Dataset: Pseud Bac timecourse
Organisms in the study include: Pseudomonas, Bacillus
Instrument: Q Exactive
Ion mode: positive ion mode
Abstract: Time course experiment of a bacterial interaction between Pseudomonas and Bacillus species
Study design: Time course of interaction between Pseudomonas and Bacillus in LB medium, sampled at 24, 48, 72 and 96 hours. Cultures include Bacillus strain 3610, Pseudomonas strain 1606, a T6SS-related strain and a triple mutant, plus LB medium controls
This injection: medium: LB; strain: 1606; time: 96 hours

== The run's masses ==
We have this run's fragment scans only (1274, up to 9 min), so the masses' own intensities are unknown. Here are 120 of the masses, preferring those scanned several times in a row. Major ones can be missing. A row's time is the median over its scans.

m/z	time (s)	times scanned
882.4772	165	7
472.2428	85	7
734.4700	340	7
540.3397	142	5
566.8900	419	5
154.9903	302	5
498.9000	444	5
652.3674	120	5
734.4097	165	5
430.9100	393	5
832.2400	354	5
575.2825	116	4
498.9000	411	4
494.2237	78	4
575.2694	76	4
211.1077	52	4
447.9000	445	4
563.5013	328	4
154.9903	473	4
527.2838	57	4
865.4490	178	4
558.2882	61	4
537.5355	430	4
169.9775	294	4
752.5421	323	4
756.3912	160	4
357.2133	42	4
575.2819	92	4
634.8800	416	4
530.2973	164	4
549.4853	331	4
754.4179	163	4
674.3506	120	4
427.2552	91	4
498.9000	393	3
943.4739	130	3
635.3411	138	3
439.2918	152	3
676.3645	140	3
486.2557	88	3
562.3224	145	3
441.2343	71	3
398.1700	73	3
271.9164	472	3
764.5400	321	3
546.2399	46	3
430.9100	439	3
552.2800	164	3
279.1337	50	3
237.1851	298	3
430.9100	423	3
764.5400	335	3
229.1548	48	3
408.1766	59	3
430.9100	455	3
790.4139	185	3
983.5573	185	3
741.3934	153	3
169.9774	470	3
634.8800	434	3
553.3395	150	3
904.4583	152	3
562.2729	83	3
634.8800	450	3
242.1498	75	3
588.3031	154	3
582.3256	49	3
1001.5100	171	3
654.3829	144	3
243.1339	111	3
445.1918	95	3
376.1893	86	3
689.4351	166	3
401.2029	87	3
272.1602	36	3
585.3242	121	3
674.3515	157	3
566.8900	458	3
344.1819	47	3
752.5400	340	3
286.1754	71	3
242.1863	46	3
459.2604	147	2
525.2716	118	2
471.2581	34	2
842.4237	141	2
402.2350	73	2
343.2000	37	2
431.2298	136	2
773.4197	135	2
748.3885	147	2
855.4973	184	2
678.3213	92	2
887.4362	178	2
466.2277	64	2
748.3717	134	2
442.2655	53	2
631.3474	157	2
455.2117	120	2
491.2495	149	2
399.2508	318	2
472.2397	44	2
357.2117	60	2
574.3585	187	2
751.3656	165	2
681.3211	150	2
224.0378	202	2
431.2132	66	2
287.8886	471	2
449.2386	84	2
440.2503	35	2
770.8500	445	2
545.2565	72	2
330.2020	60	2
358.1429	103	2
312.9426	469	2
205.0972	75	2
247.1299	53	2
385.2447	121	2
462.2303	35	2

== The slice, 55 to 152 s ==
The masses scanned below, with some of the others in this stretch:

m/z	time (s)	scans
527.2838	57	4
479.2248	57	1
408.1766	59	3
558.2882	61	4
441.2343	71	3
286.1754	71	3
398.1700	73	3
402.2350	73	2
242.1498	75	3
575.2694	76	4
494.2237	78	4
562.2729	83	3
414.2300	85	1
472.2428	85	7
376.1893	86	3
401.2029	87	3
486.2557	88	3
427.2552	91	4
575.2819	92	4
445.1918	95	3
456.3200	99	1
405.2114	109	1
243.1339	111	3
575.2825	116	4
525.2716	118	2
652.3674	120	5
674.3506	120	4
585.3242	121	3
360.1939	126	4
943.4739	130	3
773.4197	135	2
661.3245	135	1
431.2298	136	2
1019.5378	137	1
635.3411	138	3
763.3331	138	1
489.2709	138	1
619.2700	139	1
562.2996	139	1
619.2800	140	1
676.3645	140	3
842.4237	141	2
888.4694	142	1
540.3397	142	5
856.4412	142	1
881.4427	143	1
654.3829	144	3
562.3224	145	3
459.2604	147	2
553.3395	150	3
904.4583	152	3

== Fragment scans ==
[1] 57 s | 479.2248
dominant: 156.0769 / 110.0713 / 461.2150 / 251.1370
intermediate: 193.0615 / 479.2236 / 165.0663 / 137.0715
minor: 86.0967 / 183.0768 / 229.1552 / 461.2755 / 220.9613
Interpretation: Precursor loses H2O to 461.2150. Low-mass fragments fit 156.0769 C6H10N3O2+, 137.0715 C7H9N2O+, 110.0713 C5H8N3+. Formula candidates: C21H31N6O7+, score 0.42. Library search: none.

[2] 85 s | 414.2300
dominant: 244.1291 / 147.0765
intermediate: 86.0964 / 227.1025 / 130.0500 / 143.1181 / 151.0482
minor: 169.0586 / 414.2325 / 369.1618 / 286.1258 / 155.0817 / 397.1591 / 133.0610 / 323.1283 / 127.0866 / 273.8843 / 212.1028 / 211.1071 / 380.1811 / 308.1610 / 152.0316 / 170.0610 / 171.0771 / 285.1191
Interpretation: Low-mass fragments fit 147.0765 C5H11N2O3+, 143.1181 C7H15N2O+, 130.0500 C5H8NO3+, 86.0964 C5H12N+. No confident formula. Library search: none.

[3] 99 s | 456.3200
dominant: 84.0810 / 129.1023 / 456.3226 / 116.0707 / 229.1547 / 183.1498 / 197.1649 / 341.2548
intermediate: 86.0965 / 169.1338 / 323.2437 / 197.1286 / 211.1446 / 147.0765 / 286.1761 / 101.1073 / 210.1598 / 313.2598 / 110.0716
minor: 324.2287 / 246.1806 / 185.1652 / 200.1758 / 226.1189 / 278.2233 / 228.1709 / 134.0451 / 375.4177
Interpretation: Low-mass fragments fit 169.1338 C9H17N2O+, 147.0765 C5H11N2O3+, 129.1023 C6H13N2O+, 116.0707 C5H10NO2+, 110.0716 C5H8N3+, 101.1073 C5H13N2+, 86.0965 C5H12N+, 84.0810 C5H10N+. No confident formula. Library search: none.

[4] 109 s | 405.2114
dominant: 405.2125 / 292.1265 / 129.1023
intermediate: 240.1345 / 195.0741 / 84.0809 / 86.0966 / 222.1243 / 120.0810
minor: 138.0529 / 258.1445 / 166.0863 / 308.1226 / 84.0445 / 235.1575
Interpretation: Likely formula C18H30N4O5 ([M+Na]+, ion C18H30N4NaO5+). This scan alone may not settle the call. Confidence 0.85.
Peaks: 405.2125 precursor; 292.1265 C12H19N3NaO4+; 240.1345 C11H18N3O3+; 222.1243 C11H16N3O2+; 195.0741 C7H12N2NaO3+; 129.1023 C6H13N2O+; 120.0810 C8H10N+; 86.0966 C5H12N+; 84.0809 C5H10N+
Chance of each structure for C18H30N4O5 [M+Na]+: CC(C)CC(NC(=O)C1CCCN1C(=O)C1CCCN1C(=O)CN)C(=O)O (in silico) 0.07; CCC(C)C(NC(=O)C1CCCN1C(=O)C1CCCN1C(=O)CN)C(=O)O (in silico) 0.06; not listed 0.87

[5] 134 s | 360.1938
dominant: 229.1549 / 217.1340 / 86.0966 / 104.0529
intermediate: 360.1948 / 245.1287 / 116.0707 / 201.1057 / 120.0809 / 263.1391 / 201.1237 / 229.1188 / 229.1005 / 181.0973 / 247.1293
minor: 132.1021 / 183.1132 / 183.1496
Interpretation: Likely formula C16H29N3O4S ([M+H]+, ion C16H30N3O4S+). Confidence 0.91.
Peaks: 360.1948 precursor; 263.1391 C14H19N2O3+; 245.1287 C14H17N2O2+; 229.1549 C11H21N2O3+; 229.1188 C10H17N2O4+; 229.1005 C10H17N2O2S+; 217.1340 C13H17N2O+; 201.1237 C9H17N2O3+; 201.1057 C9H17N2OS+; 183.1132 C9H15N2O2+; 181.0973 C9H13N2O2+; 132.1021 C6H14NO2+; 120.0809 C8H10N+; 116.0707 C5H10NO2+; 104.0529 C4H10NS+; 86.0966 C5H12N+
Chance of each structure for C16H29N3O4S [M+H]+: Met-Pro-Ile, CCC(C)C(NC(=O)C1CCCN1C(=O)C(N)CCSC)C(=O)O 0.26; Met-Pro-Leu, CSCCC(N)C(=O)N1CCCC1C(=O)NC(CC(C)C)C(=O)O 0.21; not listed 0.53

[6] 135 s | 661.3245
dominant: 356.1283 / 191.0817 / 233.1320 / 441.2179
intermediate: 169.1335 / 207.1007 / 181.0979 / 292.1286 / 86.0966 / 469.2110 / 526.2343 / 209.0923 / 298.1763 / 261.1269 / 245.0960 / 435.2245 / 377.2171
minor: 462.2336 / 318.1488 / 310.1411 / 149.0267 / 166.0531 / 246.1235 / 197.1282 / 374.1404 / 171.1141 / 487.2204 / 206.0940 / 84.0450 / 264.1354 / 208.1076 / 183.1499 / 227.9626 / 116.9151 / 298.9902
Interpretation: Low-mass fragments fit 169.1335 C9H17N2O+, 86.0966 C5H12N+. No confident formula. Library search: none.

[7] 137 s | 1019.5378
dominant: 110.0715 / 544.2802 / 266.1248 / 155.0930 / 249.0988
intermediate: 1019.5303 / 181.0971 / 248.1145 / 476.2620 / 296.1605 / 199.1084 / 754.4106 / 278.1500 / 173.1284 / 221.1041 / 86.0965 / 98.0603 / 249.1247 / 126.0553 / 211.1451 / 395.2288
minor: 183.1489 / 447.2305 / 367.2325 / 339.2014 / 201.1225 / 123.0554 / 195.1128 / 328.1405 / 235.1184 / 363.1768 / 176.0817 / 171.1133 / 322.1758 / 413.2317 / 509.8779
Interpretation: Tentative composition C46H75N12O12S+. Confidence 0.62.
Peaks: 1019.5303 precursor; 266.1248 C11H16N5O3+; 248.1145 C11H14N5O2+; 183.1489 C10H19N2O+; 173.1284 C8H17N2O2+; 155.0930 C6H11N4O+; 126.0553 C6H8NO2+; 123.0554 C6H7N2O+; 110.0715 C5H8N3+; 98.0603 C5H8NO+; 86.0965 C5H12N+

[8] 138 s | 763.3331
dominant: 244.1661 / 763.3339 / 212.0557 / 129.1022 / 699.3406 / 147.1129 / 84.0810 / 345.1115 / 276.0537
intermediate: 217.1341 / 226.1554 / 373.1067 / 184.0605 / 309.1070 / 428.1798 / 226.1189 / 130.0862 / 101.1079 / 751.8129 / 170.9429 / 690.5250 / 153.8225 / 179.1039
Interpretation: Tentative composition C35H51N6O11S+. Confidence 0.67.
Peaks: 763.3339 precursor; 428.1798 C14H30N5O8S+; 276.0537 C10H14NO6S+; 244.1661 C11H22N3O3+; 226.1554 C11H20N3O2+; 226.1189 C10H16N3O3+; 217.1341 C13H17N2O+; 212.0557 C9H10NO5+; 184.0605 C8H10NO4+; 179.1039 C7H11N6+; 147.1129 C6H15N2O2+; 130.0862 C6H12NO2+; 129.1022 C6H13N2O+; 101.1079 C5H13N2+; 84.0810 C5H10N+

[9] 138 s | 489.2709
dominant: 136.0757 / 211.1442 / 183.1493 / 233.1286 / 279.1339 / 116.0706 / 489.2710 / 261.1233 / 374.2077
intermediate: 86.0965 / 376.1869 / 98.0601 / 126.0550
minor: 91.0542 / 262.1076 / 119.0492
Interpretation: [M+H]+ of C25H36N4O6; a weak lead is CC(C)CC(N)C(=O)N1CCCC1C(=O)NC(Cc1ccc(O)cc1)C(=O)N1CCCC1C(=O)O or something close to it. Confidence 0.52. Likely class: Polypeptides.
Peaks: 489.2710 precursor; 376.1869 C19H26N3O5+; 374.2077 C20H28N3O4+; 279.1339 C14H19N2O4+; 261.1233 C14H17N2O3+; 233.1286 C13H17N2O2+; 211.1442 C11H19N2O2+; 183.1493 C10H19N2O+; 136.0757 C8H10NO+; 126.0550 C6H8NO2+; 116.0706 C5H10NO2+; 98.0601 C5H8NO+; 86.0965 C5H12N+
Chance of each structure for C25H36N4O6 [M+H]+: CC(C)CC(N)C(=O)N1CCCC1C(=O)NC(Cc1ccc(O)cc1)C(=O)N1CCCC1C(=O)O 0.34; CCC(C)C(N)C(=O)N1CCCC1C(=O)NC(Cc1ccc(O)cc1)C(=O)N1CCCC1C(=O)O (in silico) 0.06; not listed 0.60

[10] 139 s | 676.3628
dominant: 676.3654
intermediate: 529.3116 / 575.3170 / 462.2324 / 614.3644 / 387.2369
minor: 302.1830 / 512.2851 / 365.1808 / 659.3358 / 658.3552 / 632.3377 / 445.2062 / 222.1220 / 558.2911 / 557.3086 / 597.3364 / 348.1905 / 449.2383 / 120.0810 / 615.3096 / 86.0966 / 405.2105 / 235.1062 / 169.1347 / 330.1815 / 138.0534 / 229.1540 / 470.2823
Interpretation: [M+Na]+ of C30H51N7O9; a weak lead is CCC(C)C(NC(=O)C(N)CC(N)=O)C(=O)N1CCCC1C(=O)N1CCCC1C(=O)NC(CC(C)C)C(=O)NC(C(=O)O)C(C)O or something close to it. Confidence 0.53. Likely class: Polypeptides.
Peaks: 676.3654 precursor; 659.3358 C30H48N6NaO9+ loss of NH3; 658.3552 C30H49N7NaO8+ loss of H2O; 632.3377 C28H47N7NaO8+ loss of C2H4O; 615.3096 C28H44N6NaO8+ loss of C2H7NO; 614.3644 C29H49N7NaO6+ loss of CH2O3; 597.3364 C29H46N6NaO6+ loss of CH5NO3; 557.3086 C28H41N6O6+; 445.2062 C20H30N4NaO6+; 222.1220 C9H17N3NaO2+; 120.0810 C8H10N+

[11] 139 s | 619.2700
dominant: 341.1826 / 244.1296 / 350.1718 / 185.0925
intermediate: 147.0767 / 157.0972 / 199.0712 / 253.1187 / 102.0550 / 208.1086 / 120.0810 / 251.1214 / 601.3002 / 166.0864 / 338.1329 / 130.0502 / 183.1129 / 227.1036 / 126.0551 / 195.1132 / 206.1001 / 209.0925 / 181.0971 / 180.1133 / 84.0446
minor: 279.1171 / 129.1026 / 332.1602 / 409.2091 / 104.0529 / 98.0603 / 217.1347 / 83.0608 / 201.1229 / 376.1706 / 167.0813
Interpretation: Low-mass fragments fit 157.0972 C7H13N2O2+, 147.0767 C5H11N2O3+, 130.0502 C5H8NO3+, 126.0551 C6H8NO2+, 120.0810 C8H10N+, 102.0550 C4H8NO2+, 84.0446 C4H6NO+. No confident formula. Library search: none.

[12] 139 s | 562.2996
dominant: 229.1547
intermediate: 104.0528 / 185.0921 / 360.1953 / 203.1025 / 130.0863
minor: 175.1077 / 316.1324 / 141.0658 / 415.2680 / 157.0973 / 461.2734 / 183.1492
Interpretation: Likely formula C26H45N5O6 ([M+K]+, ion C26H45KN5O6+). This ion alone may not settle the call. Confidence 0.77.
Peaks: 360.1953 C24H26NO2+; 316.1324 C16H23KNO3+; 229.1547 C11H21N2O3+; 203.1025 C8H15N2O4+; 185.0921 C8H13N2O3+; 175.1077 C7H15N2O3+; 141.0658 C6H9N2O2+; 130.0863 C6H12NO2+

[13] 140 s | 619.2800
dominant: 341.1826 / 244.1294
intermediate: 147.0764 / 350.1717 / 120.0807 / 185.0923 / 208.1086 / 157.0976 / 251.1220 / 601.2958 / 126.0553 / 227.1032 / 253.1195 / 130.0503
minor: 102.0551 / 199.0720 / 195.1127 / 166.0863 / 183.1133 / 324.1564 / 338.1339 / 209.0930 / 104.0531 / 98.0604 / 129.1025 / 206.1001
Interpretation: Low-mass fragments fit 157.0976 C7H13N2O2+, 147.0764 C5H11N2O3+, 130.0503 C5H8NO3+, 126.0553 C6H8NO2+, 120.0807 C8H10N+. No confident formula. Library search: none.

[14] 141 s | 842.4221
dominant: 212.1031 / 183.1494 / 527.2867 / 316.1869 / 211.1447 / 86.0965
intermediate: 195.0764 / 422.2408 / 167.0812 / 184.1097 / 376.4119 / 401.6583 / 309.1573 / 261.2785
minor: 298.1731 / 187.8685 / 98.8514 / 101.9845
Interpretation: Tentative composition C36H60N9O14+. Confidence 0.84.
Peaks: 316.1869 C14H26N3O5+; 309.1573 C15H17N8+; 212.1031 C9H14N3O3+; 211.1447 C11H19N2O2+; 195.0764 C9H11N2O3+; 183.1494 C10H19N2O+; 167.0812 C8H11N2O2+; 86.0965 C5H12N+

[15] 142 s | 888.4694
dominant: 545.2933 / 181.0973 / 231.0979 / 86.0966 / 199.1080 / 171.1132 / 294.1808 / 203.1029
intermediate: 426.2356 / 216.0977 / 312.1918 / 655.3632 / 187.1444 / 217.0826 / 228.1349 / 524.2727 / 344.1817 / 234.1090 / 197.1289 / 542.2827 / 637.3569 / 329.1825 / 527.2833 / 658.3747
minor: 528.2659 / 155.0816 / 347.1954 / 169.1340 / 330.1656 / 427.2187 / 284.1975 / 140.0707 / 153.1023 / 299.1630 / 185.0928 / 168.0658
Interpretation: Likely formula C38H65N9O15 ([M+H]+, ion C38H66N9O15+). Confidence 0.80. Likely class: Polypeptides.
Peaks: 524.2727 C24H38N5O8+; 344.1817 C15H26N3O6+; 330.1656 C14H24N3O6+; 312.1918 C15H26N3O4+; 294.1808 C15H24N3O3+; 284.1975 C14H26N3O3+; 231.0979 C9H15N2O5+; 228.1349 C10H18N3O3+; 216.0977 C8H14N3O4+; 203.1029 C8H15N2O4+; 199.1080 C9H15N2O3+; 197.1289 C10H17N2O2+; 187.1444 C9H19N2O2+; 181.0973 C9H13N2O2+; 171.1132 C8H15N2O2+; 169.1340 C9H17N2O+; 155.0816 C7H11N2O2+; 86.0966 C5H12N+

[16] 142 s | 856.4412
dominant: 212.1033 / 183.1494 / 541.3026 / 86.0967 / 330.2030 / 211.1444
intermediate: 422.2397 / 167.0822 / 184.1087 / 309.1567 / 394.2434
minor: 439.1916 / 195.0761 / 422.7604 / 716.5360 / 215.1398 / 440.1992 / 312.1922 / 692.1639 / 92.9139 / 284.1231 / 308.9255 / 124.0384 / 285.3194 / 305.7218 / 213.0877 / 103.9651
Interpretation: Tentative composition C37H62N9O14+. Confidence 0.81.
Peaks: 394.2434 C18H36NO8+; 215.1398 C10H19N2O3+; 212.1033 C9H14N3O3+; 211.1444 C11H19N2O2+; 195.0761 C9H11N2O3+; 184.1087 C8H14N3O2+; 183.1494 C10H19N2O+; 167.0822 C8H11N2O2+; 86.0967 C5H12N+

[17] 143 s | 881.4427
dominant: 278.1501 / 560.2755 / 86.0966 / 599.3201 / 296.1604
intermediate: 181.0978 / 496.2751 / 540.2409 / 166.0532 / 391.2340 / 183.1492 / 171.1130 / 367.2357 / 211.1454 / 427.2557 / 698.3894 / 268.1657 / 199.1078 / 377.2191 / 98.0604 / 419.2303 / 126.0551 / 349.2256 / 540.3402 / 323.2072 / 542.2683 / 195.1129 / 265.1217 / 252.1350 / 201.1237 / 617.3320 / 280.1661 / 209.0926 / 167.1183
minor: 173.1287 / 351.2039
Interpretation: Low-mass fragments fit 171.1130 C8H15N2O2+, 167.1183 C9H15N2O+, 126.0551 C6H8NO2+, 98.0604 C5H8NO+, 86.0966 C5H12N+. No confident formula. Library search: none.

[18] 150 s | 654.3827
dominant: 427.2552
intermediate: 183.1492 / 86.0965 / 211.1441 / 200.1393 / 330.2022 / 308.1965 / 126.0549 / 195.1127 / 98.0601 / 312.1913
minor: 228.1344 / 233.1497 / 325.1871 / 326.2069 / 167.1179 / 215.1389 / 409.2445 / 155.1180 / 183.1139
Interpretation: Appears at about the same time as scan 10, and the two masses fit one molecule, C30H51N7O9, as [M+Na]+ there and [M+H]+ here. [M+H]+ of C30H51N7O9; a weak lead is CCC(C)C(NC(=O)C(N)CC(N)=O)C(=O)N1CCCC1C(=O)N1CCCC1C(=O)NC(CC(C)C)C(=O)NC(C(=O)O)C(C)O or something close to it. Confidence 0.51. Likely class: Polypeptides.
Peaks: 427.2552 C20H35N4O6+; 330.2022 C15H28N3O5+; 312.1913 C15H26N3O4+; 308.1965 C16H26N3O3+; 233.1497 C10H21N2O4+; 228.1344 C10H18N3O3+; 211.1441 C11H19N2O2+; 200.1393 C9H18N3O2+; 195.1127 C10H15N2O2+; 183.1492 C10H19N2O+; 126.0549 C6H8NO2+; 98.0601 C5H8NO+; 86.0965 C5H12N+

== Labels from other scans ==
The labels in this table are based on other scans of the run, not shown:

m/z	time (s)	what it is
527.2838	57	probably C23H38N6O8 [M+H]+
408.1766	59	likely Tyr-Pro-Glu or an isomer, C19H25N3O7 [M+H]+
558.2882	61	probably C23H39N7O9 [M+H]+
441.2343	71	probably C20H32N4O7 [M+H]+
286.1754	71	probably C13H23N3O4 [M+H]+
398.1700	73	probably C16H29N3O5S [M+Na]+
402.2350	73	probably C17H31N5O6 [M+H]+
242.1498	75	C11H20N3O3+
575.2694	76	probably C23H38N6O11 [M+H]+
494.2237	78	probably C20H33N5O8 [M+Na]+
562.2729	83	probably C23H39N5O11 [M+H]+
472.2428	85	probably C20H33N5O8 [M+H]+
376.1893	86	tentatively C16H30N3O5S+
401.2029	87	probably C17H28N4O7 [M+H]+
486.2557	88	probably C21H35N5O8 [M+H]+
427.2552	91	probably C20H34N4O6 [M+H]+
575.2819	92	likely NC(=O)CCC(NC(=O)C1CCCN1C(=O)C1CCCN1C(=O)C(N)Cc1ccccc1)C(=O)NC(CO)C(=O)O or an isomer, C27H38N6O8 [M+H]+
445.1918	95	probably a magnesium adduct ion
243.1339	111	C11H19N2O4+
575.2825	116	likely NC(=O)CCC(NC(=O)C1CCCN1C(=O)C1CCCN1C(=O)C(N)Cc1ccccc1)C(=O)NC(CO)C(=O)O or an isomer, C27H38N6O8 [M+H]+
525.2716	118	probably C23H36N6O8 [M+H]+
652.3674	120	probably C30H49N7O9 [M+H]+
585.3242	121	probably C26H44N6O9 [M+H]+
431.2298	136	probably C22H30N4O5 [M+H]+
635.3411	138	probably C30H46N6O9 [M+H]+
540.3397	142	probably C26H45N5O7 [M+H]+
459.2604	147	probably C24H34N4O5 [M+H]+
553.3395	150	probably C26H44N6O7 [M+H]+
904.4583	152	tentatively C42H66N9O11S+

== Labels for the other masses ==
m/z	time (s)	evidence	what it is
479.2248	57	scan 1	no label
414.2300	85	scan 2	no label
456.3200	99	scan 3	no label
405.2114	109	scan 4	probably C18H30N4O5 [M+Na]+
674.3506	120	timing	probably [M+Na]+ of the molecule that gives 652.3674 (C30H49N7O9)
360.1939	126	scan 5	probably C16H29N3O4S [M+H]+
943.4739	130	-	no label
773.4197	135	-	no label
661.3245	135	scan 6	no label
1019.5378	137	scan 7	tentatively C46H75N12O12S+
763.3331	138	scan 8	tentatively C35H51N6O11S+
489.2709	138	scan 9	tentatively CC(C)CC(N)C(=O)N1CCCC1C(=O)NC(Cc1ccc(O)cc1)C(=O)N1CCCC1C(=O)O or an isomer, C25H36N4O6 [M+H]+
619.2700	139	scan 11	no label
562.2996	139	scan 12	probably C26H45N5O6 [M+K]+
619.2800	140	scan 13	no label
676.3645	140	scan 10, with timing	probably [M+Na]+ of the molecule that gives 654.3829 (C30H51N7O9)
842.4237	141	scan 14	tentatively C36H60N9O14+
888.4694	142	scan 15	probably C38H65N9O15 [M+H]+
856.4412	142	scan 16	tentatively C37H62N9O14+
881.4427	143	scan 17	no label
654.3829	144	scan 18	tentatively CCC(C)C(NC(=O)C(N)CC(N)=O)C(=O)N1CCCC1C(=O)N1CCCC1C(=O)NC(CC(C)C)C(=O)NC(C(=O)O)C(C)O or an isomer, C30H51N7O9 [M+H]+
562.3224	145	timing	probably [M+Na]+ of the molecule that gives 540.3397 (C26H45N5O7)

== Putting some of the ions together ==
- At 120 s, 2 masses probably come from one molecule, C30H49N7O9: 652.3674 [M+H]+ and 674.3506 [M+Na]+.
- At 142 s, 2 masses probably come from one molecule, C26H45N5O7: 540.3397 [M+H]+ and 562.3224 [M+Na]+.
- At 144 s, 2 masses probably come from one molecule, tentatively CCC(C)C(NC(=O)C(N)CC(N)=O)C(=O)N1CCCC1C(=O)N1CCCC1C(=O)NC(CC(C)C)C(=O)NC(C(=O)O)C(C)O or an isomer (C30H51N7O9): 654.3829 [M+H]+ and 676.3645 [M+Na]+.